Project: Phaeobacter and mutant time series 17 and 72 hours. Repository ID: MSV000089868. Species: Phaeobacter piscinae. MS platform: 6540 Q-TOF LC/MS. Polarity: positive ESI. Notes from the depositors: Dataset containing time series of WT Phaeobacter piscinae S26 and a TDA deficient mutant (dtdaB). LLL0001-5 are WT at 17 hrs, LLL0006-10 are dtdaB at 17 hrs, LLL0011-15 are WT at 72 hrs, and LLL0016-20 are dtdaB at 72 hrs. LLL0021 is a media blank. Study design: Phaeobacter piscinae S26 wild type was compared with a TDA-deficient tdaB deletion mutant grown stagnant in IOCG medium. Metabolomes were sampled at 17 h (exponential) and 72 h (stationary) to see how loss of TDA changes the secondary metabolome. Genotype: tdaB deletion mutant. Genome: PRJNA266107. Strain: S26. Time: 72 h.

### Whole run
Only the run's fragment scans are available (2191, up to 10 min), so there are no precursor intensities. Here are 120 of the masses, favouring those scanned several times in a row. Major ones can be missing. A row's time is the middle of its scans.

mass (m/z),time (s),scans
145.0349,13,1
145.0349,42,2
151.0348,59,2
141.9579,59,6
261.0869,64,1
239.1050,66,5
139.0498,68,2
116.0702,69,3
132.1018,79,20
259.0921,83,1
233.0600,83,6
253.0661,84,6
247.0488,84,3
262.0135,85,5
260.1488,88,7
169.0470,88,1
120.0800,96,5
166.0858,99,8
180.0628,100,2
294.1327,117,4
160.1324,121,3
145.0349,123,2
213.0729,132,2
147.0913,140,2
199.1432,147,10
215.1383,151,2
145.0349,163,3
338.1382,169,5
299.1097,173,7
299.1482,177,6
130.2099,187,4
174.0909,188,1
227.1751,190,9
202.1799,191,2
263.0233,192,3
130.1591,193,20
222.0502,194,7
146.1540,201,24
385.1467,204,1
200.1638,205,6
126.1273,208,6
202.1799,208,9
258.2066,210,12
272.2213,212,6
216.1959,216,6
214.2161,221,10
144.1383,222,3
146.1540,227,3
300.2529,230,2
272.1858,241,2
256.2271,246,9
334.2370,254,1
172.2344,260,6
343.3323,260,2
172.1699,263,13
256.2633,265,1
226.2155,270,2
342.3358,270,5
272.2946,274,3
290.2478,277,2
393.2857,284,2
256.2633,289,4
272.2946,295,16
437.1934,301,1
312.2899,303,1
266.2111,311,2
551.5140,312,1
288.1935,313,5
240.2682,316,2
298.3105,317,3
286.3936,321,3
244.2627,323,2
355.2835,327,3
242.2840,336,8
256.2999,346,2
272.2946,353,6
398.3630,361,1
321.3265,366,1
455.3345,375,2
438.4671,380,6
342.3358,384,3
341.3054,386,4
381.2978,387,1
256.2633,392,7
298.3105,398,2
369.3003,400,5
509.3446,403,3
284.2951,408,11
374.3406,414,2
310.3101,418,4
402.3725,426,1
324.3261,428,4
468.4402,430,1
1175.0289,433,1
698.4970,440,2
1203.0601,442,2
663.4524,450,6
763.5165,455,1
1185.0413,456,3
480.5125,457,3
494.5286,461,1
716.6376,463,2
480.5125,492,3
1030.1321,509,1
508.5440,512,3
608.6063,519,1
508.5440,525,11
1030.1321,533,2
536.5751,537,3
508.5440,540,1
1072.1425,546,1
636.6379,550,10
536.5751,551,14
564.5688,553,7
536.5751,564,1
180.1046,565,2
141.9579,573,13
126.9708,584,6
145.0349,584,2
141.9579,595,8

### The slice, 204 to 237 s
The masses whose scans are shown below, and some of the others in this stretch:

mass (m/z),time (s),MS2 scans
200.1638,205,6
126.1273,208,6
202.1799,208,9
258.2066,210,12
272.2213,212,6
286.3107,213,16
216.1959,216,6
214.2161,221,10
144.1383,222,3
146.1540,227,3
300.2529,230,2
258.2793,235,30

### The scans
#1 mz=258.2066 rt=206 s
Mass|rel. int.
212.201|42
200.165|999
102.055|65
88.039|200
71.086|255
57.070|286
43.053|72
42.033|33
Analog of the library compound (CCCCCCCCNC(COC(C)=O)C(=O)O); mass difference -1.9793, +CH2 -O. Ion C14H28NO3+, neutral C14H27NO3. The link is tentative.
Fragment ions: 57.070: C4H9+ | 71.086: C5H11+ | 88.039: C3H6NO2+ | 102.055: C4H8NO2+ | 200.165: C11H22NO2+ (loss of C3H6O) | 212.201: C13H26NO+ (loss of CH2O2)

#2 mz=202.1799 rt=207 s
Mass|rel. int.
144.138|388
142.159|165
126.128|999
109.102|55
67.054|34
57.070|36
Composition C11H24NO2+; not identified further.
Fragment ions: 109.102: C8H13+ | 126.128: C8H16N+ (loss of C3H8O2) | 142.159: C9H20N+ (loss of C2H4O2) | 144.138: C8H18NO+ (loss of C3H6O)

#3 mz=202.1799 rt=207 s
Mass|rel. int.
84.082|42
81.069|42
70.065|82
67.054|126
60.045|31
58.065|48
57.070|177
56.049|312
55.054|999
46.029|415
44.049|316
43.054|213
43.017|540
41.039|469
C11H24NO2+; most likely C11H23NO2 as [M+H]+. No structure assigned.
Fragment ions: 41.039: C3H5+ | 43.017: C2H3O+ | 43.054: C3H7+ | 44.049: C2H6N+ | 46.029: CH4NO+ | 55.054: C4H7+ | 56.049: C3H6N+ | 57.070: C4H9+ | 58.065: C3H8N+ | 67.054: C5H7+ | 70.065: C4H8N+ | 81.069: C6H9+ | 84.082: C5H10N+

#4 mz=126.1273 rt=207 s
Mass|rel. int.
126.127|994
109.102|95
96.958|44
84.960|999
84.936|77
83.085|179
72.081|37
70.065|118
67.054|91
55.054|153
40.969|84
C8H16N+; most likely C8H15N as [M+H]+. No structure assigned.

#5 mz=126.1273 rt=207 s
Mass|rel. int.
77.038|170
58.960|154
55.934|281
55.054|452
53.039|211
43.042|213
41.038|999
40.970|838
Composition C8H16N+; not identified further.
Fragment ions: 41.038: C3H5+ (loss of C5H11N) | 53.039: C4H5+ (loss of C4H11N) | 55.054: C4H7+ (loss of C4H9N)

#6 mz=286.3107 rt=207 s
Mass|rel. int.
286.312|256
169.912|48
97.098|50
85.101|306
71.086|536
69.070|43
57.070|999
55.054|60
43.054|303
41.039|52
Composition C18H40NO+; not identified further.
Fragment ions: 41.039: C3H5+ | 43.054: C3H7+ | 55.054: C4H7+ | 57.070: C4H9+ | 69.070: C5H9+ | 71.086: C5H11+ | 85.101: C6H13+ | 286.312: C18H40NO+ precursor

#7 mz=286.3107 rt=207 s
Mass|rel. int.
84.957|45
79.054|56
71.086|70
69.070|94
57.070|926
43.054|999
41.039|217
Composition C18H40NO+; not identified further.
Fragment ions: 41.039: C3H5+ | 43.054: C3H7+ | 57.070: C4H9+ | 69.070: C5H9+ | 71.086: C5H11+

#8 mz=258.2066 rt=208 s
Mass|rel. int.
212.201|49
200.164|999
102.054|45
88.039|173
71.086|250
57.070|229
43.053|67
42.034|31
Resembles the [M+H]+ spectrum of a known compound (CCCCCCCCNC(COC(C)=O)C(=O)O, m/z 260.1856); the precursor differs by +CH2 -O. That gives C14H27NO3 ([M+H]+). The scaffold is a hypothesis.
Fragment ions: 57.070: C4H9+ | 71.086: C5H11+ | 88.039: C3H6NO2+ | 102.054: C4H8NO2+ | 200.164: C11H22NO2+ (loss of C3H6O) | 212.201: C13H26NO+ (loss of CH2O2)

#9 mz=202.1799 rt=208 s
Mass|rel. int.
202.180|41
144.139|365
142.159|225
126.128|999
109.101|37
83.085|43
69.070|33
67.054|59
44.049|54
C11H24NO2+; most likely C11H23NO2 as [M+H]+. No structure assigned.
Fragment ions: 44.049: C2H6N+ | 67.054: C5H7+ | 83.085: C6H11+ | 126.128: C8H16N+ (loss of C3H8O2) | 142.159: C9H20N+ (loss of C2H4O2) | 144.139: C8H18NO+ (loss of C3H6O) | 202.180: C11H24NO2+ precursor

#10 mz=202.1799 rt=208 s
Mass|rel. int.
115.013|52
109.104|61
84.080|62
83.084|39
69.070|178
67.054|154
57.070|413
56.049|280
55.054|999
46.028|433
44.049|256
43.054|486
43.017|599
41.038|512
C11H24NO2+; most likely C11H23NO2 as [M+H]+. No structure assigned.
Fragment ions: 41.038: C3H5+ | 43.017: C2H3O+ | 43.054: C3H7+ | 44.049: C2H6N+ | 46.028: CH4NO+ | 55.054: C4H7+ | 56.049: C3H6N+ | 57.070: C4H9+ | 67.054: C5H7+ | 69.070: C5H9+ | 84.080: C5H10N+

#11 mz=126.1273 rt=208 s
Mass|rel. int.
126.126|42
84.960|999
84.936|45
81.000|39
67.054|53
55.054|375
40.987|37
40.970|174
Best ion formula, uncertain: C8H16N+. Some main peaks are unassigned, so the spectrum may be mixed.

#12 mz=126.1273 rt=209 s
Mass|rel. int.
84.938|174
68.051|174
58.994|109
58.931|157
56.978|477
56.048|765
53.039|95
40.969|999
Best ion formula, uncertain: C8H16N+. A better scan would help confirm this. Some main peaks are unassigned, so the spectrum may be mixed.

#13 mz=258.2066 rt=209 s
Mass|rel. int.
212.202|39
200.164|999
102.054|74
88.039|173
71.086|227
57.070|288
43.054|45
C14H28NO3+; most likely C14H27NO3 as [M+H]+. No structure assigned.
Fragment ions: 43.054: C3H7+ | 57.070: C4H9+ | 71.086: C5H11+ | 88.039: C3H6NO2+ | 102.054: C4H8NO2+ | 200.164: C11H22NO2+ (loss of C3H6O)

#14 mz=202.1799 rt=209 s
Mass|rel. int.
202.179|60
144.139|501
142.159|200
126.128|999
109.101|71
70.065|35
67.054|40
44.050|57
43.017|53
C11H24NO2+; most likely C11H23NO2 as [M+H]+. No structure assigned.
Fragment ions: 43.017: C2H3O+ | 44.050: C2H6N+ | 109.101: C8H13+ | 126.128: C8H16N+ (loss of C3H8O2) | 142.159: C9H20N+ (loss of C2H4O2) | 144.139: C8H18NO+ (loss of C3H6O) | 202.179: C11H24NO2+ precursor

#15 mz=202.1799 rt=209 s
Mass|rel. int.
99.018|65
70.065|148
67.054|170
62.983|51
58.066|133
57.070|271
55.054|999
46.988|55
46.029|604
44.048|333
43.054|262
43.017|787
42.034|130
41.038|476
C11H24NO2+; most likely C11H23NO2 as [M+H]+. No structure assigned.
Fragment ions: 41.038: C3H5+ | 42.034: C2H4N+ | 43.017: C2H3O+ | 43.054: C3H7+ | 44.048: C2H6N+ | 46.029: CH4NO+ | 55.054: C4H7+ | 57.070: C4H9+ | 58.066: C3H8N+ | 67.054: C5H7+ | 70.065: C4H8N+

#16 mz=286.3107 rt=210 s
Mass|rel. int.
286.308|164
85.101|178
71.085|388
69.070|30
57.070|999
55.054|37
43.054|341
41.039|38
Composition C18H40NO+; not identified further.
Fragment ions: 43.054: C3H7+ | 57.070: C4H9+ | 71.085: C5H11+ | 85.101: C6H13+ | 286.308: C18H40NO+ precursor

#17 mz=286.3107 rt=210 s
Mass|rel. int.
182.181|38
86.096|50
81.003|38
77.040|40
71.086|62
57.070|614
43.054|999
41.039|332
Composition C18H40NO+; not identified further.
Fragment ions: 41.039: C3H5+ | 43.054: C3H7+ | 57.070: C4H9+ | 71.086: C5H11+ | 86.096: C5H12N+

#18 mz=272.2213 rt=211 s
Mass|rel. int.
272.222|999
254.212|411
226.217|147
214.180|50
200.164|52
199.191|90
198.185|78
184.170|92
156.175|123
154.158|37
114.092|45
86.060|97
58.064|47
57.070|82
Composition C15H30NO3+; not identified further.
Fragment ions: 57.070: C4H9+ | 86.060: C4H8NO+ | 154.158: C10H20N+ | 156.175: C10H22N+ | 184.170: C11H22NO+ (loss of C4H8O2) | 198.185: C12H24NO+ (loss of C3H6O2) | 200.164: C11H22NO2+ (loss of C4H8O) | 214.180: C12H24NO2+ (loss of C3H6O) | 226.217: C14H28NO+ (loss of CH2O2) | 254.212: C15H28NO2+ (loss of H2O) | 272.222: C15H30NO3+ precursor

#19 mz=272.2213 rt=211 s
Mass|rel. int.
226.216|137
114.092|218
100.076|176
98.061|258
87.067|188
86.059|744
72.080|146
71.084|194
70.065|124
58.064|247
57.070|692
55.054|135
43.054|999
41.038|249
C15H30NO3+; most likely C15H29NO3 as [M+H]+. No structure assigned.
Fragment ions: 41.038: C3H5+ | 43.054: C3H7+ | 55.054: C4H7+ | 57.070: C4H9+ | 58.064: C3H8N+ | 70.065: C4H8N+ | 72.080: C4H10N+ | 86.059: C4H8NO+ | 98.061: C5H8NO+ | 100.076: C5H10NO+ | 114.092: C6H12NO+ | 226.216: C14H28NO+ (loss of CH2O2)

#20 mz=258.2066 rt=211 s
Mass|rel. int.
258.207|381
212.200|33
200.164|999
C14H28NO3+; most likely C14H27NO3 as [M+H]+. No structure assigned.
Fragment ions: 200.164: C11H22NO2+ (loss of C3H6O) | 258.207: C14H28NO3+ precursor

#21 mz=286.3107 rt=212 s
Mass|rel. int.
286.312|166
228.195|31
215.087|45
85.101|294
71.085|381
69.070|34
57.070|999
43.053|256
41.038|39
Composition C18H40NO+; not identified further.
Fragment ions: 43.053: C3H7+ | 57.070: C4H9+ | 71.085: C5H11+ | 85.101: C6H13+ | 286.312: C18H40NO+ precursor

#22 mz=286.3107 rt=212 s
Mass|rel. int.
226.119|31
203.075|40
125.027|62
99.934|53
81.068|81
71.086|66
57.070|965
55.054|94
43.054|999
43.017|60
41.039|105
Composition C18H40NO+; not identified further.
Fragment ions: 41.039: C3H5+ | 43.017: C2H3O+ | 43.054: C3H7+ | 55.054: C4H7+ | 57.070: C4H9+ | 71.086: C5H11+

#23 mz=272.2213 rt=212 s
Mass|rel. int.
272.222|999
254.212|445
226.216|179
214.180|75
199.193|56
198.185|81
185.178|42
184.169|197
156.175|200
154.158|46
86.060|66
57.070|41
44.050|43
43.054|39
Composition C15H30NO3+; not identified further.
Fragment ions: 43.054: C3H7+ | 44.050: C2H6N+ | 57.070: C4H9+ | 86.060: C4H8NO+ | 154.158: C10H20N+ | 156.175: C10H22N+ | 184.169: C11H22NO+ (loss of C4H8O2) | 198.185: C12H24NO+ (loss of C3H6O2) | 214.180: C12H24NO2+ (loss of C3H6O) | 226.216: C14H28NO+ (loss of CH2O2) | 254.212: C15H28NO2+ (loss of H2O) | 272.222: C15H30NO3+ precursor

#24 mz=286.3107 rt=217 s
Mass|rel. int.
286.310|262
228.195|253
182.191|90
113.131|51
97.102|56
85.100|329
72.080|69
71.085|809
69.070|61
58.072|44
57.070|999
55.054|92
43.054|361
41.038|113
Composition C18H40NO+; not identified further.
Fragment ions: 41.038: C3H5+ | 43.054: C3H7+ | 55.054: C4H7+ | 57.070: C4H9+ | 69.070: C5H9+ | 71.085: C5H11+ | 72.080: C4H10N+ | 85.100: C6H13+ | 97.102: C7H13+ | 286.310: C18H40NO+ precursor

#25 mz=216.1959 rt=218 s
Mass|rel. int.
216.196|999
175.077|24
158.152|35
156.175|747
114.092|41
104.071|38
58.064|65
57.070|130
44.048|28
C12H26NO2+; most likely C12H25NO2 as [M+H]+. No structure assigned.
Fragment ions: 57.070: C4H9+ | 104.071: C4H10NO2+ | 114.092: C6H12NO+ | 156.175: C10H22N+ (loss of C2H4O2) | 216.196: C12H26NO2+ precursor
Possible structures for C12H25NO2 [M+H]+ (probability): 12% methyl (2S)-2-(octylamino)propanoate, CCCCCCCCNC(C)C(=O)OC | 4% 3-(octylamino)butanoic acid, CCCCCCCCNC(C)CC(=O)O | 84% something else

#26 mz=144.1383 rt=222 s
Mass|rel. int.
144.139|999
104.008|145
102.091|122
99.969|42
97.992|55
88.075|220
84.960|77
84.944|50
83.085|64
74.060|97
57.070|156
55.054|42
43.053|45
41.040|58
Composition C8H18NO+; not identified further.
Fragment ions: 41.040: C3H5+ | 43.053: C3H7+ | 55.054: C4H7+ (loss of C4H11NO) | 57.070: C4H9+ (loss of C4H9NO) | 74.060: C3H8NO+ (loss of C5H10) | 83.085: C6H11+ (loss of C2H7NO) | 88.075: C4H10NO+ (loss of C4H8) | 102.091: C5H12NO+ (loss of C3H6) | 144.139: C8H18NO+ precursor
Possible structures for C8H17NO [M+H]+ (probability): 44% Octanamide, CCCCCCCC(N)=O | 3% N-heptylformamide, CCCCCCCNC=O | 3% 6-methylheptanamide, CC(C)CCCCC(N)=O | 50% something else

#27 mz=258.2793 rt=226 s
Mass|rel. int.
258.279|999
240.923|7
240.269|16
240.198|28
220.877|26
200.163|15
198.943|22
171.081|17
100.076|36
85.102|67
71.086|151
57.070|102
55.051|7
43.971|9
C16H36NO+; most likely C16H35NO as [M+H]+. No structure assigned.
Fragment ions: 57.070: C4H9+ | 71.086: C5H11+ | 85.102: C6H13+ | 240.269: C16H34N+ (loss of H2O) | 258.279: C16H36NO+ precursor

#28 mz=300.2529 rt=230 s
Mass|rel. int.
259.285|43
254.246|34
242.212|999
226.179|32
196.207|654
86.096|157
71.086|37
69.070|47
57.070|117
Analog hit: a known compound | CCC(C)C(NC(C)CC(C)=O)C(=O)O | [M+H]+ | delta +84.0939 | +C6H12. That gives C17H33NO3 ([M+H]+). The link is tentative.
Fragment ions: 69.070: C5H9+ | 86.096: C5H12N+ | 196.207: C13H26N+ | 226.179: C13H24NO2+ (loss of C4H10O) | 242.212: C14H28NO2+ (loss of C3H6O) | 254.246: C16H32NO+ (loss of CH2O2)

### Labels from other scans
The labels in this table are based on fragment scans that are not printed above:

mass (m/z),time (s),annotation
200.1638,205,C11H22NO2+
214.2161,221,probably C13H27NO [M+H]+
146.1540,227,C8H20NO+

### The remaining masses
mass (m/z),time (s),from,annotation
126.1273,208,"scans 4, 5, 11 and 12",probably C8H15N [M+H]+
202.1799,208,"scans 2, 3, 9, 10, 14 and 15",probably C11H23NO2 [M+H]+
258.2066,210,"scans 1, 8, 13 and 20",probably C14H27NO3 [M+H]+
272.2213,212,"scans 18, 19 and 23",probably C15H29NO3 [M+H]+
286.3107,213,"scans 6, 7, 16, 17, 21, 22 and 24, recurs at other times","C18H40NO+ (perhaps background, or a peak's tail)"
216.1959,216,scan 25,probably C12H25NO2 [M+H]+
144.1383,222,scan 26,C8H18NO+
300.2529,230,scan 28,probably C17H33NO3 [M+H]+
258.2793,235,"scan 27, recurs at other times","probably C16H35NO [M+H]+ (perhaps background, or a peak's tail)"